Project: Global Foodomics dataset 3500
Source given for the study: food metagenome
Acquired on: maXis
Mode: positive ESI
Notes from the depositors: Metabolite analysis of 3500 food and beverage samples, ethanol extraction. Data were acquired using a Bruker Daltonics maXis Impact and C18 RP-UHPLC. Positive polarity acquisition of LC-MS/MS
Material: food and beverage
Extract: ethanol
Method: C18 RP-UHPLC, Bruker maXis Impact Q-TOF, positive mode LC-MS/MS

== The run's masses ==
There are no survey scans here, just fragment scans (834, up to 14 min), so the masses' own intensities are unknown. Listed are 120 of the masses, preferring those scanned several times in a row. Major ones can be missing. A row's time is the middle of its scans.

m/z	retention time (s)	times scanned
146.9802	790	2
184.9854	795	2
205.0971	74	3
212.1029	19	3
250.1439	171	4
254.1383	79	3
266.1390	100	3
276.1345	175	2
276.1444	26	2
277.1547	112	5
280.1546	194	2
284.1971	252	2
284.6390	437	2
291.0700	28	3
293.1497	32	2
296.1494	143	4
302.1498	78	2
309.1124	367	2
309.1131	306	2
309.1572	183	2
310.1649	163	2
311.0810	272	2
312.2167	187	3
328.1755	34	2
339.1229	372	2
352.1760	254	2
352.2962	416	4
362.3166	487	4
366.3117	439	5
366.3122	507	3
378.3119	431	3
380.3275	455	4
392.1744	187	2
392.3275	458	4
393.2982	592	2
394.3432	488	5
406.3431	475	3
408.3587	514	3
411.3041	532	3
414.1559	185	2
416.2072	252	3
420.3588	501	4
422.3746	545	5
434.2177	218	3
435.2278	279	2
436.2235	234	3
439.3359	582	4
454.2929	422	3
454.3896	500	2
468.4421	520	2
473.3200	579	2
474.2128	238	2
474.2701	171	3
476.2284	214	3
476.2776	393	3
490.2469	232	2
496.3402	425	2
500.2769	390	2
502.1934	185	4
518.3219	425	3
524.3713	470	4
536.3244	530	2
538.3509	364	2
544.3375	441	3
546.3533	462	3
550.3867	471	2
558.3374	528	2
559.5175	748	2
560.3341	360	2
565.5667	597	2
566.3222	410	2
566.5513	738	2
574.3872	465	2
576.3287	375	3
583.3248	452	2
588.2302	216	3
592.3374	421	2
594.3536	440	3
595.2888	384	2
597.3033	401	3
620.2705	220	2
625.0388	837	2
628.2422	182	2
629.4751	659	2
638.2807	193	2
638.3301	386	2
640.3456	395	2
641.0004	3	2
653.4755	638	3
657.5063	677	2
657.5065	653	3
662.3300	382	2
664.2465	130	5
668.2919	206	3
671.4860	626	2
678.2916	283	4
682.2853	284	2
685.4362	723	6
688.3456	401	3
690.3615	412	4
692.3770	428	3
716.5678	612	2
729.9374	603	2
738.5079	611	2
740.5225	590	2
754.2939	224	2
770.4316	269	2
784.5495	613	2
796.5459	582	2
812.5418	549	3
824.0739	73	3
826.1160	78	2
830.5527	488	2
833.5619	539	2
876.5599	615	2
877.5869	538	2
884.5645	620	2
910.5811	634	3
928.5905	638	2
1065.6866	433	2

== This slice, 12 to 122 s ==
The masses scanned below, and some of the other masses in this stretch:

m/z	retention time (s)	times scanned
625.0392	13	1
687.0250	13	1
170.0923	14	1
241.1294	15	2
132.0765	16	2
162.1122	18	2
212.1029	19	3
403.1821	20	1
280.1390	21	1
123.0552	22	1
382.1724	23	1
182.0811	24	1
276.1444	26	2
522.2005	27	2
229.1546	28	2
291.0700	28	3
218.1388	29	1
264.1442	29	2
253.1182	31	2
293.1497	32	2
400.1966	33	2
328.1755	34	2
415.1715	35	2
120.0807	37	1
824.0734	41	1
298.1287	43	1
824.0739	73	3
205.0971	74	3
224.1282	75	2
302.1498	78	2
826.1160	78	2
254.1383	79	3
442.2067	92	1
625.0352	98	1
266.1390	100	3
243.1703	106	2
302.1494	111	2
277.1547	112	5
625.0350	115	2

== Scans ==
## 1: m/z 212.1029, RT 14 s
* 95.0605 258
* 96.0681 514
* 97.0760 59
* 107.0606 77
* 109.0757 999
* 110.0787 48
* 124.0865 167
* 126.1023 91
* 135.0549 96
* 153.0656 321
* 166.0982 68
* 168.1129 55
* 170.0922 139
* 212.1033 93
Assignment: [M+H]+ of C9H13N3O3, probably N-Acetyl-3-methylhistidine, CC(=O)NC(Cc1cncn1C)C(=O)O. Likely class: Carboxylic acids and derivatives.
Annotated peaks:
- m/z 95.0605 C5H7N2+ (*Cc1cncn1C)
- m/z 97.0760 C5H9N2+ (*Cc1cncn1C)
- m/z 107.0606 C6H7N2+ (loss of C3H7NO3)
- m/z 109.0757 C6H9N2+ (loss of C3H5NO3)
- m/z 124.0865 C6H10N3+ (loss of C3H4O3)
- m/z 126.1023 C6H12N3+ (loss of C3H2O3)
- m/z 135.0549 C7H7N2O+ (loss of C2H7NO2)
- m/z 153.0656 C7H9N2O2+ (*C(Cc1cncn1C)C(=O)O)
- m/z 166.0982 C8H12N3O+ (loss of CH2O2)
- m/z 168.1129 C8H14N3O+ (loss of CO2)
- m/z 170.0922 C7H12N3O2+ (loss of C2H2O)
- m/z 212.1033 precursor
Structure candidates for C9H13N3O3 [M+H]+, most likely first:
- N-Acetyl-3-methylhistidine, CC(=O)NC(Cc1cncn1C)C(=O)O (0.78)
- N-Acetyl-1-methyl-histidine, CC(=O)NC(Cc1cn(C)cn1)C(=O)O (0.03)
- something else (0.19)

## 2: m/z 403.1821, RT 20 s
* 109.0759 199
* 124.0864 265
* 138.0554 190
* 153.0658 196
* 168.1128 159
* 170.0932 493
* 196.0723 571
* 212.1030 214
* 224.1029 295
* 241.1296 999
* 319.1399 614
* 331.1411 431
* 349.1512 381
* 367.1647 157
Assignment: C16H27N4O8+; most likely C16H26N4O8 as [M+H]+. No structure assigned.
Annotated peaks:
- m/z 109.0759 C6H9N2+
- m/z 124.0864 C6H10N3+
- m/z 138.0554 C7H8NO2+
- m/z 153.0658 C7H9N2O2+
- m/z 168.1128 C8H14N3O+
- m/z 170.0932 C7H12N3O2+
- m/z 196.0723 C8H10N3O3+
- m/z 212.1030 C9H14N3O3+ (loss of C7H13NO5)
- m/z 224.1029 C10H14N3O3+ (loss of C6H13NO5)
- m/z 241.1296 C10H17N4O3+ (loss of C6H10O5)
- m/z 331.1411 C16H19N4O4+
- m/z 349.1512 C16H21N4O5+ (loss of 3 H2O)
Structure candidates for C16H26N4O8 [M+H]+, most likely first:
- Cn1cncc1CC(NC(=O)CCNCC(=O)C(O)C(O)C(O)CO)C(=O)O (in silico) (0.23)
- something else (0.77)

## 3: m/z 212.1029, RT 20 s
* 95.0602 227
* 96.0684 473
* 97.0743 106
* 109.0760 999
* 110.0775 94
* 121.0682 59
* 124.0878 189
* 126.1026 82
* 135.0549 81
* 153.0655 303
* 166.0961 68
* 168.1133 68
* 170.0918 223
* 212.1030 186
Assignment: Composition C9H14N3O3+; not identified further. Likely class: Carboxylic acids and derivatives.
Annotated peaks:
- m/z 95.0602 C5H7N2+ (loss of C4H7NO3)
- m/z 109.0760 C6H9N2+ (loss of C3H5NO3)
- m/z 124.0878 C6H10N3+ (loss of C3H4O3)
- m/z 126.1026 C6H12N3+ (loss of C3H2O3)
- m/z 135.0549 C7H7N2O+ (loss of C2H7NO2)
- m/z 153.0655 C7H9N2O2+ (loss of C2H5NO)
- m/z 168.1133 C8H14N3O+ (loss of CO2)
- m/z 170.0918 C7H12N3O2+ (loss of C2H2O)
- m/z 212.1030 precursor

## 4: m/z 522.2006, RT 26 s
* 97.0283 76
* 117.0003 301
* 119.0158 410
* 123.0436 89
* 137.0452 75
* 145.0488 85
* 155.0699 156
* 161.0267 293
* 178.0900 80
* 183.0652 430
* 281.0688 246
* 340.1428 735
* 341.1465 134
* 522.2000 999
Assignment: By mass alone: 155.0699 C8H11O3+, 97.0283 C5H5O2+. Formula: undetermined. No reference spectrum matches.

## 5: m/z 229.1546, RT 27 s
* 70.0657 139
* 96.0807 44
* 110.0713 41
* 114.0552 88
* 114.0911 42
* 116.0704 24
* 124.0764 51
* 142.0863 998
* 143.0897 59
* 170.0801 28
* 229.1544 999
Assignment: Tentatively Tmap, CC(C(=O)N1CCCC1C(=O)[O-])[N+](C)(C)C (C11H21N2O3, [M]+).
Annotated peaks:
- m/z 70.0657 C4H8N+ (loss of C7H13NO3)
- m/z 96.0807 C6H10N+ (loss of C5H11NO3)
- m/z 114.0552 C5H8NO2+ (loss of C6H13NO)
- m/z 114.0911 C6H12NO+ (loss of C5H9NO2)
- m/z 124.0764 C7H10NO+ (loss of C4H11NO2)
- m/z 142.0863 C7H12NO2+ (loss of C4H9NO)
- m/z 229.1544 precursor
Structure candidates, most likely first:
- Tmap, CC(C(=O)N1CCCC1C(=O)[O-])[N+](C)(C)C as [M]+ (0.69)
- C[N+](C)(C)CCC(=O)N1CCCC1C(=O)O as [M]+ (in silico) (0.03)
- something else (0.28)

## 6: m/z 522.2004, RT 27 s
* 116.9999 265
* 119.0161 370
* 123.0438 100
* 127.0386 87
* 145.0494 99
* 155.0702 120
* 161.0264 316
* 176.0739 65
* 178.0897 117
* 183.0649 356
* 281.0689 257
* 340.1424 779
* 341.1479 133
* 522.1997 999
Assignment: By mass alone: 155.0702 C8H11O3+, 127.0386 C6H7O3+, 123.0438 C7H7O2+. Candidate ion formulas, none certain: C22H36NO11S+, score 0.43. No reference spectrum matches.

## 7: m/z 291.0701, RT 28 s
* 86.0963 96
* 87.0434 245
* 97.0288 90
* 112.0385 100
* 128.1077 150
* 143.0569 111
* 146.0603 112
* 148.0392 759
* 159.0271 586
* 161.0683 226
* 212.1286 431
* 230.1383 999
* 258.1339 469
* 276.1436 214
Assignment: Composition C10H12N4NaO5+; not identified further. This scan alone may not settle the call. Much of the strong signal is not assigned to this ion.

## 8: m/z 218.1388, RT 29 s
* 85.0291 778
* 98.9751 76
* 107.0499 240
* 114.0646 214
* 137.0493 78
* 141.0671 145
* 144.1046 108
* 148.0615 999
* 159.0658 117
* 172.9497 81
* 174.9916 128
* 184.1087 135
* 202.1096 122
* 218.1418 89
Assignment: Composition C10H20NO4+; not identified further.

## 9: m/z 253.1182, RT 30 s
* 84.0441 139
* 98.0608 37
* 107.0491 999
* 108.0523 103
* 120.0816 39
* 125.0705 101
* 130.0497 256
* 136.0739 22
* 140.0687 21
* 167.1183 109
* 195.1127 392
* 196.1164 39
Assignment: C12H17N2O4+; most likely C12H16N2O4 as [M+H]+. No structure assigned. Likely class: Carboxylic acids and derivatives.
Annotated peaks:
- m/z 84.0441 C4H6NO+ (loss of C8H11NO3)
- m/z 107.0491 C7H7O+ (loss of C5H10N2O3)
- m/z 125.0705 C6H9N2O+ (loss of C6H8O3)
- m/z 130.0497 C5H8NO3+ (loss of C7H9NO)
- m/z 167.1183 C9H15N2O+ (loss of C3H2O3)
- m/z 195.1127 C10H15N2O2+ (loss of C2H2O2)
Structure candidates for C12H16N2O4 [M+H]+, most likely first:
- NC(CCC(=O)NCc1ccc(O)cc1)C(=O)O (0.11)
- NC(=O)CCC(NCc1ccc(O)cc1)C(=O)O (0.04)
- something else (0.85)

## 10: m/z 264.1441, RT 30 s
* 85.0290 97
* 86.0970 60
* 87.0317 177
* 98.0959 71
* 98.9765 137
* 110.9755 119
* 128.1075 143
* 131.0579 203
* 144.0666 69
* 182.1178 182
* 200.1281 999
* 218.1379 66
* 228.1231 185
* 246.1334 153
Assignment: C11H22NO6+; most likely C11H21NO6 as [M+H]+. No structure assigned. Likely class: Carboxylic acids and derivatives.
Annotated peaks:
- m/z 85.0290 C4H5O2+ (loss of C7H17NO4)
- m/z 86.0970 C5H12N+ (loss of C6H10O6)
- m/z 98.0959 C6H12N+ (loss of C5H10O6)
- m/z 128.1075 C7H14NO+ (loss of C4H8O5)
- m/z 182.1178 C10H16NO2+
- m/z 200.1281 C10H18NO3+ (loss of CH2O2 + H2O)
- m/z 218.1379 C10H20NO4+ (loss of CH2O2)
- m/z 228.1231 C11H18NO4+ (loss of 2 H2O)
- m/z 246.1334 C11H20NO5+ (loss of H2O)
Structure candidates for C11H21NO6 [M+H]+, most likely first:
- CC(C)CC(NCC(=O)C(O)C(O)CO)C(=O)O (0.19)
- CC(C)CC(NCC1(O)OCC(O)C1O)C(=O)O (in silico) (0.16)
- something else (0.65)

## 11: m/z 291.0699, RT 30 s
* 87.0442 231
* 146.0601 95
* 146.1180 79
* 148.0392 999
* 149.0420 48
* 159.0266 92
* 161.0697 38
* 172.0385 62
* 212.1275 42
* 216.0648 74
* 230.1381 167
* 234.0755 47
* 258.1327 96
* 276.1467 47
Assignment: Tentatively Inosine, O=c1nc[nH]c2c1ncn2C1OC(CO)C(O)C1O (C10H12N4O5, [M+Na]+). This scan alone may not settle the call.
Annotated peaks:
- m/z 87.0442 C4H7O2+
- m/z 146.0601 C9H8NO+ (loss of CH4N3NaO4)
- m/z 148.0392 C8H6NO2+ (loss of C2H6N3NaO3)
- m/z 159.0266 C4H8NaO5+ (loss of C6H4N4)
Structure candidates for C10H12N4O5 [M+Na]+, most likely first:
- Inosine, O=c1nc[nH]c2c1ncn2C1OC(CO)C(O)C1O (0.68)
- something else (0.32)

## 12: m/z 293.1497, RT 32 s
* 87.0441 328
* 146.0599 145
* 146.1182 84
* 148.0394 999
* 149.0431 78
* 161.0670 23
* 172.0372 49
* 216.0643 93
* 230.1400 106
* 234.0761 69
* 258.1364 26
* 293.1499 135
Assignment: C15H21N2O4+; most likely C15H21N2O4 as [M]+. No structure assigned.
Annotated peaks:
- m/z 87.0441 C4H7O2+
- m/z 146.0599 C9H8NO+ (loss of C6H13NO3)
- m/z 146.1182 C7H16NO2+ (loss of C8H5NO2)
- m/z 148.0394 C8H6NO2+ (loss of C7H15NO2)
- m/z 234.0761 C12H12NO4+ (loss of C3H9N)
- m/z 293.1499 precursor
Structure candidates for C15H21N2O4 [M]+, most likely first:
- C[N+](C)(C)CCOC(=O)CC1(O)C(=O)Nc2ccccc21 (in silico) (0.22)
- something else (0.78)

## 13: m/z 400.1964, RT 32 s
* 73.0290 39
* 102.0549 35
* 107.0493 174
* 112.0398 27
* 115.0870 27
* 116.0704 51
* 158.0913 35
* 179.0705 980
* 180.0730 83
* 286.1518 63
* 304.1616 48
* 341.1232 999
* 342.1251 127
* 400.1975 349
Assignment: C19H30NO8+; most likely C19H30NO8 as [M]+. No structure assigned.
Annotated peaks:
- m/z 107.0493 C7H7O+
- m/z 116.0704 C5H10NO2+
- m/z 179.0705 C10H11O3+
- m/z 341.1232 C16H21O8+ (loss of C3H9N)
- m/z 400.1975 precursor
Structure candidates for C19H30NO8 [M]+, most likely first:
- C[N+](C)(C)CCOC(=O)Cc1ccc(OC2OC(CO)C(O)C(O)C2O)cc1 (in silico) (0.21)
- something else (0.79)

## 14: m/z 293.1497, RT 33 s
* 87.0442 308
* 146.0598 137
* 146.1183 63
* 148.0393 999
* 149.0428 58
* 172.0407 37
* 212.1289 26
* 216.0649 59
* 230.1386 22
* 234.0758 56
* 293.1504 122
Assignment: C15H21N2O4+; most likely C15H21N2O4 as [M]+. No structure assigned.
Annotated peaks:
- m/z 87.0442 C4H7O2+
- m/z 146.0598 C9H8NO+ (loss of C6H13NO3)
- m/z 146.1183 C7H16NO2+ (loss of C8H5NO2)
- m/z 148.0393 C8H6NO2+ (loss of C7H15NO2)
- m/z 216.0649 C12H10NO3+
- m/z 234.0758 C12H12NO4+ (loss of C3H9N)
- m/z 293.1504 precursor
Structure candidates for C15H21N2O4 [M]+, most likely first:
- C[N+](C)(C)CCOC(=O)CC1(O)C(=O)Nc2ccccc21 (in silico) (0.22)
- something else (0.78)

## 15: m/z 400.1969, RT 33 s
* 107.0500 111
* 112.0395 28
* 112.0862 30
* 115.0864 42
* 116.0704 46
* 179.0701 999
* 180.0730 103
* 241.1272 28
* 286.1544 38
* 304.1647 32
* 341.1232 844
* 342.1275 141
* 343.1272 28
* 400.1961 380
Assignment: C19H30NO8+; most likely C19H30NO8 as [M]+. No structure assigned.
Annotated peaks:
- m/z 107.0500 C7H7O+
- m/z 116.0704 C5H10NO2+
- m/z 179.0701 C10H11O3+
- m/z 341.1232 C16H21O8+ (loss of C3H9N)
- m/z 400.1961 precursor
Structure candidates for C19H30NO8 [M]+, most likely first:
- C[N+](C)(C)CCOC(=O)Cc1ccc(OC2OC(CO)C(O)C(O)C2O)cc1 (in silico) (0.21)
- something else (0.79)

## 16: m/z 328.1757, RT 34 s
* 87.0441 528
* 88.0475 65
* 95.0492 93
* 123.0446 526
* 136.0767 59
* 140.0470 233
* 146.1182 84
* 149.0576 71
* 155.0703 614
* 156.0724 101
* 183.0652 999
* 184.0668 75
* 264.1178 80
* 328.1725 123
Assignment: Best ion formula, uncertain: C16H26NO6+.
Annotated peaks:
- m/z 87.0441 C4H7O2+
- m/z 95.0492 C6H7O+
- m/z 123.0446 C7H7O2+
- m/z 140.0470 C7H8O3+•
- m/z 146.1182 C7H16NO2+ (loss of C9H10O4)
- m/z 155.0703 C8H11O3+ (loss of C8H15NO3)
- m/z 183.0652 C9H11O4+ (loss of C7H15NO2)
- m/z 328.1725 precursor

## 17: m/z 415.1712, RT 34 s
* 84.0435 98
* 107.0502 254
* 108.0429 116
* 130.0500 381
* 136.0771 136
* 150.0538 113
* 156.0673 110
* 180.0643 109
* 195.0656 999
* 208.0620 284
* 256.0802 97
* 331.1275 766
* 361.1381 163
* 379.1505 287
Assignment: Losses from the precursor: 2 H2O to 379.1505, 3 H2O to 361.1381. By mass alone: 130.0500 C5H8NO3+. Formula: undetermined. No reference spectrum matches.

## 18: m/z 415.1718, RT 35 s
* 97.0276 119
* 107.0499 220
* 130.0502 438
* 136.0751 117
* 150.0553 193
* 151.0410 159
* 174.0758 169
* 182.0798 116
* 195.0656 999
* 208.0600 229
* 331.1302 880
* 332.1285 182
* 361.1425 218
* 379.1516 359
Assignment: By mass alone: 130.0502 C5H8NO3+. Formula: undetermined. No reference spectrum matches.

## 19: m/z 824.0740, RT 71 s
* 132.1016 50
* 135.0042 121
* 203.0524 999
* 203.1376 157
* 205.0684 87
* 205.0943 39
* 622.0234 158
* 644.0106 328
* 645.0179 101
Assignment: Losses from the precursor: C6H12O6 to 644.0106. By mass alone: 132.1016 C6H14NO2+. Formula: undetermined. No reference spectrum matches.

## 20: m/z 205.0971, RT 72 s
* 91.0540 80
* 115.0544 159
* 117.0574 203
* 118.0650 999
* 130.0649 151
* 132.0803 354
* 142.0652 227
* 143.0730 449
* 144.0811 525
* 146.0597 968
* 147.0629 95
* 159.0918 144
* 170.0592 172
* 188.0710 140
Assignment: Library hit: Tryptophan; C11H12N2O2; [M+H]+; NC(Cc1c[nH]c2ccccc12)C(=O)O. Class: Indoles and derivatives.
Annotated peaks:
- m/z 91.0540 C7H7+ (loss of C4H6N2O2)
- m/z 115.0544 C9H7+ (loss of C2H6N2O2)
- m/z 117.0574 C8H7N+•
- m/z 118.0650 C8H8N+ (*c1c[nH]c2ccccc12)
- m/z 130.0649 C9H8N+ indolylmethyl (quinolinium)
- m/z 132.0803 C9H10N+ (*Cc1c[nH]c2ccccc12)
- m/z 142.0652 C10H8N+ (loss of CH5NO2)
- m/z 143.0730 C10H9N+•
- m/z 144.0811 C10H10N+ (loss of CH3NO2)
- m/z 146.0597 C9H8NO+ (loss of C2H5NO)
- m/z 159.0918 C10H11N2+ tryptophan immonium
- m/z 170.0592 C11H8NO+ (loss of H2O + NH3)
- m/z 188.0710 C11H10NO2+ (loss of NH3)

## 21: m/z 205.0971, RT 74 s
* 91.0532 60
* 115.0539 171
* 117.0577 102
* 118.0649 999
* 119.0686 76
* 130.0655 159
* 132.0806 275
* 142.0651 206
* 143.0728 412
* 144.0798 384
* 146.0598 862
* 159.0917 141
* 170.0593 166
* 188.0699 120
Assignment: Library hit: Tryptophan; C11H12N2O2; [M+H]+; NC(Cc1c[nH]c2ccccc12)C(=O)O. A positional isomer or stereoisomer could give the same spectrum. Belongs to Organoheterocyclic compounds > Indoles and derivatives.
Annotated peaks:
- m/z 115.0539 C9H7+ (loss of C2H6N2O2)
- m/z 117.0577 C8H7N+•
- m/z 118.0649 C8H8N+ (*c1c[nH]c2ccccc12)
- m/z 130.0655 C9H8N+ indolylmethyl (quinolinium)
- m/z 132.0806 C9H10N+ (*Cc1c[nH]c2ccccc12)
- m/z 142.0651 C10H8N+ (loss of CH5NO2)
- m/z 143.0728 C10H9N+•
- m/z 144.0798 C10H10N+ (loss of CH3NO2)
- m/z 146.0598 C9H8NO+ (loss of C2H5NO)
- m/z 159.0917 C10H11N2+ tryptophan immonium
- m/z 170.0593 C11H8NO+ (loss of H2O + NH3)
- m/z 188.0699 C11H10NO2+ (loss of NH3)

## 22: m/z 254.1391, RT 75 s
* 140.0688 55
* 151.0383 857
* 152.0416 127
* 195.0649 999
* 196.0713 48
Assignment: C13H20NO4+; most likely C13H20NO4 as [M]+. No structure assigned. Likely class: Benzene and substituted derivatives.
Annotated peaks:
- m/z 151.0383 C8H7O3+ (loss of C5H13NO)
- m/z 195.0649 C10H11O4+ (loss of C3H9N)
Structure candidates for C13H20NO4 [M]+, most likely first:
- 2-(4-hydroxy-3-methoxybenzoyl)oxyethyl-trimethylazanium, COc1cc(C(=O)OCC[N+](C)(C)C)ccc1O (in silico) (0.19)
- something else (0.81)

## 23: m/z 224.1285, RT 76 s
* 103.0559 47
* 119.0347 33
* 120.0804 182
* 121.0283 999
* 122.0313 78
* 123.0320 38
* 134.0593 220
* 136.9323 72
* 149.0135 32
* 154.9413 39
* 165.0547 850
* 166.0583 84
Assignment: C12H18NO3+; most likely C12H18NO3 as [M]+. No structure assigned. Likely class: Benzene and substituted derivatives.
Annotated peaks:
- m/z 120.0804 C8H10N+ (loss of C4H8O3)
- m/z 121.0283 C7H5O2+ (loss of C5H13NO)
- m/z 134.0593 C8H8NO+ (loss of C4H10O2)
- m/z 165.0547 C9H9O3+ (loss of C3H9N)
Structure candidates for C12H18NO3 [M]+, most likely first:
- 4-Hydroxybenzoylcholine, C[N+](C)(C)CCOC(=O)c1ccc(O)cc1 (0.17)
- something else (0.83)

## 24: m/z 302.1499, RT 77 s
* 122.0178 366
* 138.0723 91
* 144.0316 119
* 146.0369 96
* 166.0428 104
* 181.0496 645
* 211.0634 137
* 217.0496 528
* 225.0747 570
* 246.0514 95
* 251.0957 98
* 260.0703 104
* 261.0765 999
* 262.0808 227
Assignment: Formula: undetermined. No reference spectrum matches.

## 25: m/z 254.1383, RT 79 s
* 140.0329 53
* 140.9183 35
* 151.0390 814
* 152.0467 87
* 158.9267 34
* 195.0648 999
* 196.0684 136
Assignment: C13H20NO4+; most likely C13H20NO4 as [M]+. No structure assigned. Likely class: Benzene and substituted derivatives.
Annotated peaks:
- m/z 151.0390 C8H7O3+ (loss of C5H13NO)
- m/z 195.0648 C10H11O4+ (loss of C3H9N)
Structure candidates for C13H20NO4 [M]+, most likely first:
- 2-(4-hydroxy-3-methoxybenzoyl)oxyethyl-trimethylazanium, COc1cc(C(=O)OCC[N+](C)(C)C)ccc1O (in silico) (0.19)
- something else (0.81)

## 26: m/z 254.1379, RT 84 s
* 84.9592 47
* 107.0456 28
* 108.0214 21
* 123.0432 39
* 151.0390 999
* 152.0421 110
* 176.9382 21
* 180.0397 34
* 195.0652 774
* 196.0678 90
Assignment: C13H20NO4+; most likely C13H20NO4 as [M]+. No structure assigned. Likely class: Benzene and substituted derivatives.
Annotated peaks:
- m/z 151.0390 C8H7O3+ (loss of C5H13NO)
- m/z 195.0652 C10H11O4+ (loss of C3H9N)
Structure candidates for C13H20NO4 [M]+, most likely first:
- 2-(4-hydroxy-3-methoxybenzoyl)oxyethyl-trimethylazanium, COc1cc(C(=O)OCC[N+](C)(C)C)ccc1O (in silico) (0.19)
- something else (0.81)

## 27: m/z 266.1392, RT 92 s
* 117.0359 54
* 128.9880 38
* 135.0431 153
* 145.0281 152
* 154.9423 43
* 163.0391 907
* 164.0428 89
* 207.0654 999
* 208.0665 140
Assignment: [M]+ of Caffeoylcholine (C14H20NO4); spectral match. C[N+](C)(C)CCOC(=O)C=Cc1ccc(O)c(O)c1.
Annotated peaks:
- m/z 135.0431 C8H7O2+ (*C=Cc1ccc(O)c(O)c1)
- m/z 145.0281 C9H5O2+
- m/z 163.0391 C9H7O3+ caffeoyl acylium
- m/z 207.0654 C11H11O4+ (*CCOC(=O)C=Cc1ccc(O)c(O)c1)

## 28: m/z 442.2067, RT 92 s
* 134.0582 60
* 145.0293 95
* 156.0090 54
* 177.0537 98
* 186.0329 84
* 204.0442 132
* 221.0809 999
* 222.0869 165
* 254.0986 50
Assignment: Best ion formula, uncertain: C21H32NO9+.
Annotated peaks:
- m/z 145.0293 C9H5O2+
- m/z 177.0537 C10H9O3+
- m/z 221.0809 C12H13O4+

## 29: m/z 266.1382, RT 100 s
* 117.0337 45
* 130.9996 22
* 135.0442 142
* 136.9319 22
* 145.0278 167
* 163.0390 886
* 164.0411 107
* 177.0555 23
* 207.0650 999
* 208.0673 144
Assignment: Tentative: Caffeoylcholine (C14H20NO4, [M]+), C[N+](C)(C)CCOC(=O)C=Cc1ccc(O)c(O)c1, or a close isomer.
Annotated peaks:
- m/z 117.0337 C8H5O+ (loss of C6H15NO3)
- m/z 135.0442 C8H7O2+ (loss of C6H13NO2)
- m/z 145.0278 C9H5O2+
- m/z 163.0390 C9H7O3+ (loss of C5H13NO)
- m/z 207.0650 C11H11O4+ (loss of C3H9N)

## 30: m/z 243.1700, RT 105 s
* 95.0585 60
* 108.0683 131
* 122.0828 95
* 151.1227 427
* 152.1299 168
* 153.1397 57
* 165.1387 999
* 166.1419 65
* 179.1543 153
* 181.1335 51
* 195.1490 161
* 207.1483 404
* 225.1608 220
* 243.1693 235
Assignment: C12H23N2O3+; most likely C12H22N2O3 as [M+H]+. No structure assigned.
Annotated peaks:
- m/z 108.0683 C6H8N2+•
- m/z 151.1227 C9H15N2+ (loss of C3H8O3)
- m/z 165.1387 C10H17N2+ (loss of C2H6O3)
- m/z 179.1543 C11H19N2+ (loss of CH2O2 + H2O)
- m/z 181.1335 C10H17N2O+ (loss of C2H6O2)
- m/z 195.1490 C11H19N2O+ (loss of CH4O2)
- m/z 207.1483 C12H19N2O+ (loss of 2 H2O)
- m/z 243.1693 precursor

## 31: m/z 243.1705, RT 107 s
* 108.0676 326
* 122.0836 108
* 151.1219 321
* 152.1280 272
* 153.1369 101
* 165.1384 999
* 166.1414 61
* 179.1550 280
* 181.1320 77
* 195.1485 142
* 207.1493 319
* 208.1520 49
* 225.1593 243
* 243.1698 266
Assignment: C12H23N2O3+; most likely C12H22N2O3 as [M+H]+. No structure assigned.
Annotated peaks:
- m/z 108.0676 C6H8N2+•
- m/z 122.0836 C7H10N2+•
- m/z 165.1384 C10H17N2+ (loss of C2H6O3)
- m/z 179.1550 C11H19N2+ (loss of CH2O2 + H2O)
- m/z 195.1485 C11H19N2O+ (loss of CH4O2)
- m/z 207.1493 C12H19N2O+ (loss of 2 H2O)
- m/z 225.1593 C12H21N2O2+ (loss of H2O)
- m/z 243.1698 precursor

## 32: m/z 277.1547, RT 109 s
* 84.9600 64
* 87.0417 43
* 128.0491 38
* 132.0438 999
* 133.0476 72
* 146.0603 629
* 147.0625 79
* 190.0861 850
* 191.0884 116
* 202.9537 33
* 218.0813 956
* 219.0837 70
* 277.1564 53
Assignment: Best ion formula, uncertain: C15H21N2O3+.
Annotated peaks:
- m/z 132.0438 C8H6NO+ (loss of C7H15NO2)
- m/z 146.0603 C9H8NO+ (loss of C6H13NO2)
- m/z 190.0861 C11H12NO2+ (loss of C4H9NO)
- m/z 218.0813 C12H12NO3+ (loss of C3H9N)
- m/z 277.1564 precursor
Structure candidates for C15H21N2O3 [M]+, most likely first:
- C[N+](C)(C)CCOC(=O)CC1C(=O)Nc2ccccc21 (in silico) (0.13)
- something else (0.87)

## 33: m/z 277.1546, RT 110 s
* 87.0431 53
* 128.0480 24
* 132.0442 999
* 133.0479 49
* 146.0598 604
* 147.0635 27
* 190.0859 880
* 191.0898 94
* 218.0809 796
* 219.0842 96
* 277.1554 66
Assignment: Best ion formula, uncertain: C15H21N2O3+.
Annotated peaks:
- m/z 87.0431 C4H7O2+ (loss of C11H14N2O)
- m/z 132.0442 C8H6NO+ (loss of C7H15NO2)
- m/z 146.0598 C9H8NO+ (loss of C6H13NO2)
- m/z 190.0859 C11H12NO2+ (loss of C4H9NO)
- m/z 218.0809 C12H12NO3+ (loss of C3H9N)
- m/z 277.1554 precursor
Structure candidates for C15H21N2O3 [M]+, most likely first:
- C[N+](C)(C)CCOC(=O)CC1C(=O)Nc2ccccc21 (in silico) (0.13)
- something else (0.87)

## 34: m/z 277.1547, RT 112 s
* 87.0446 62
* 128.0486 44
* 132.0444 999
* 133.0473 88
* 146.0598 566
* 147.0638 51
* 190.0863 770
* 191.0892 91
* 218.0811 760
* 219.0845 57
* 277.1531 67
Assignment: Best ion formula, uncertain: C15H21N2O3+.
Annotated peaks:
- m/z 87.0446 C4H7O2+ (loss of C11H14N2O)
- m/z 128.0486 C9H6N+ (loss of C6H15NO3)
- m/z 132.0444 C8H6NO+ (loss of C7H15NO2)
- m/z 146.0598 C9H8NO+ (loss of C6H13NO2)
- m/z 190.0863 C11H12NO2+ (loss of C4H9NO)
- m/z 218.0811 C12H12NO3+ (loss of C3H9N)
- m/z 277.1531 precursor
Structure candidates for C15H21N2O3 [M]+, most likely first:
- C[N+](C)(C)CCOC(=O)CC1C(=O)Nc2ccccc21 (in silico) (0.13)
- something else (0.87)

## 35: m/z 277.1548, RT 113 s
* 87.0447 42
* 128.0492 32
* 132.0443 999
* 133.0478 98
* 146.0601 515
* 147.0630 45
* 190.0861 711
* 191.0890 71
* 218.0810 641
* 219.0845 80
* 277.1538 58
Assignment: Best ion formula, uncertain: C15H21N2O3+.
Annotated peaks:
- m/z 87.0447 C4H7O2+ (loss of C11H14N2O)
- m/z 132.0443 C8H6NO+ (loss of C7H15NO2)
- m/z 146.0601 C9H8NO+ (loss of C6H13NO2)
- m/z 190.0861 C11H12NO2+ (loss of C4H9NO)
- m/z 218.0810 C12H12NO3+ (loss of C3H9N)
- m/z 277.1538 precursor
Structure candidates for C15H21N2O3 [M]+, most likely first:
- C[N+](C)(C)CCOC(=O)CC1C(=O)Nc2ccccc21 (in silico) (0.13)
- something else (0.87)

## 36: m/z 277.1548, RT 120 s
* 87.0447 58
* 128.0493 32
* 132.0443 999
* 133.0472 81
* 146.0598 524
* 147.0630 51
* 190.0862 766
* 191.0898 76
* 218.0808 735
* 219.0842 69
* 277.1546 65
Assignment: Best ion formula, uncertain: C15H21N2O3+.
Annotated peaks:
- m/z 87.0447 C4H7O2+ (loss of C11H14N2O)
- m/z 132.0443 C8H6NO+ (loss of C7H15NO2)
- m/z 146.0598 C9H8NO+ (loss of C6H13NO2)
- m/z 190.0862 C11H12NO2+ (loss of C4H9NO)
- m/z 218.0808 C12H12NO3+ (loss of C3H9N)
- m/z 277.1546 precursor
Structure candidates for C15H21N2O3 [M]+, most likely first:
- C[N+](C)(C)CCOC(=O)CC1C(=O)Nc2ccccc21 (in silico) (0.13)
- something else (0.87)

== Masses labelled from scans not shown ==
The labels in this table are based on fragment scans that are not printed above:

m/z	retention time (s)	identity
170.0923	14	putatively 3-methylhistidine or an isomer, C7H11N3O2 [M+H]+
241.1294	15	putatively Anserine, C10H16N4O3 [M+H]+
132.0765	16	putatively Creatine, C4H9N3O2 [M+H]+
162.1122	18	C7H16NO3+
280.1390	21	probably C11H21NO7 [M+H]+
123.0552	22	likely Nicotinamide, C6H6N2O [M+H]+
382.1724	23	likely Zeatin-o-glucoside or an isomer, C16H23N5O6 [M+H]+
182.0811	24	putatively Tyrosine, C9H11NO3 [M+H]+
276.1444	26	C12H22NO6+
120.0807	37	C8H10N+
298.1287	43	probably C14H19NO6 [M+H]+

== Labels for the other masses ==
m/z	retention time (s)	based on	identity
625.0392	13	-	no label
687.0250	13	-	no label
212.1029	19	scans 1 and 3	likely N-Acetyl-3-methylhistidine, C9H13N3O3 [M+H]+
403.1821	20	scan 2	probably C16H26N4O8 [M+H]+
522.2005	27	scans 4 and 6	no label
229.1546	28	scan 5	tentatively Tmap, C11H21N2O3 [M]+
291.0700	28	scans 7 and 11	tentatively Inosine, C10H12N4O5 [M+Na]+
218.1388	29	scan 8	probably C10H20NO4+
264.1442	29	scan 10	probably C11H21NO6 [M+H]+
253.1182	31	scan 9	probably C12H16N2O4 [M+H]+
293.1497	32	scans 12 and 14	probably C15H21N2O4 [M]+
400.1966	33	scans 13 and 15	probably C19H30NO8 [M]+
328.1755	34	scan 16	tentatively C16H26NO6+
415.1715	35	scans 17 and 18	no label
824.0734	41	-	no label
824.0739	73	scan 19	no label
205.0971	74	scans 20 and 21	putatively Tryptophan, C11H12N2O2 [M+H]+
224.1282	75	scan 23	probably C12H18NO3 [M]+
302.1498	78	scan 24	no label
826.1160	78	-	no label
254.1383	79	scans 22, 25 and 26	probably C13H20NO4 [M]+
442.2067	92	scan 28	tentatively C21H32NO9+
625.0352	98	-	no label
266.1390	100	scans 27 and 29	putatively Caffeoylcholine, C14H20NO4 [M]+
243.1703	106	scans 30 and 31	probably C12H22N2O3 [M+H]+
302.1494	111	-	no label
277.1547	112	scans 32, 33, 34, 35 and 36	tentatively C15H21N2O3+
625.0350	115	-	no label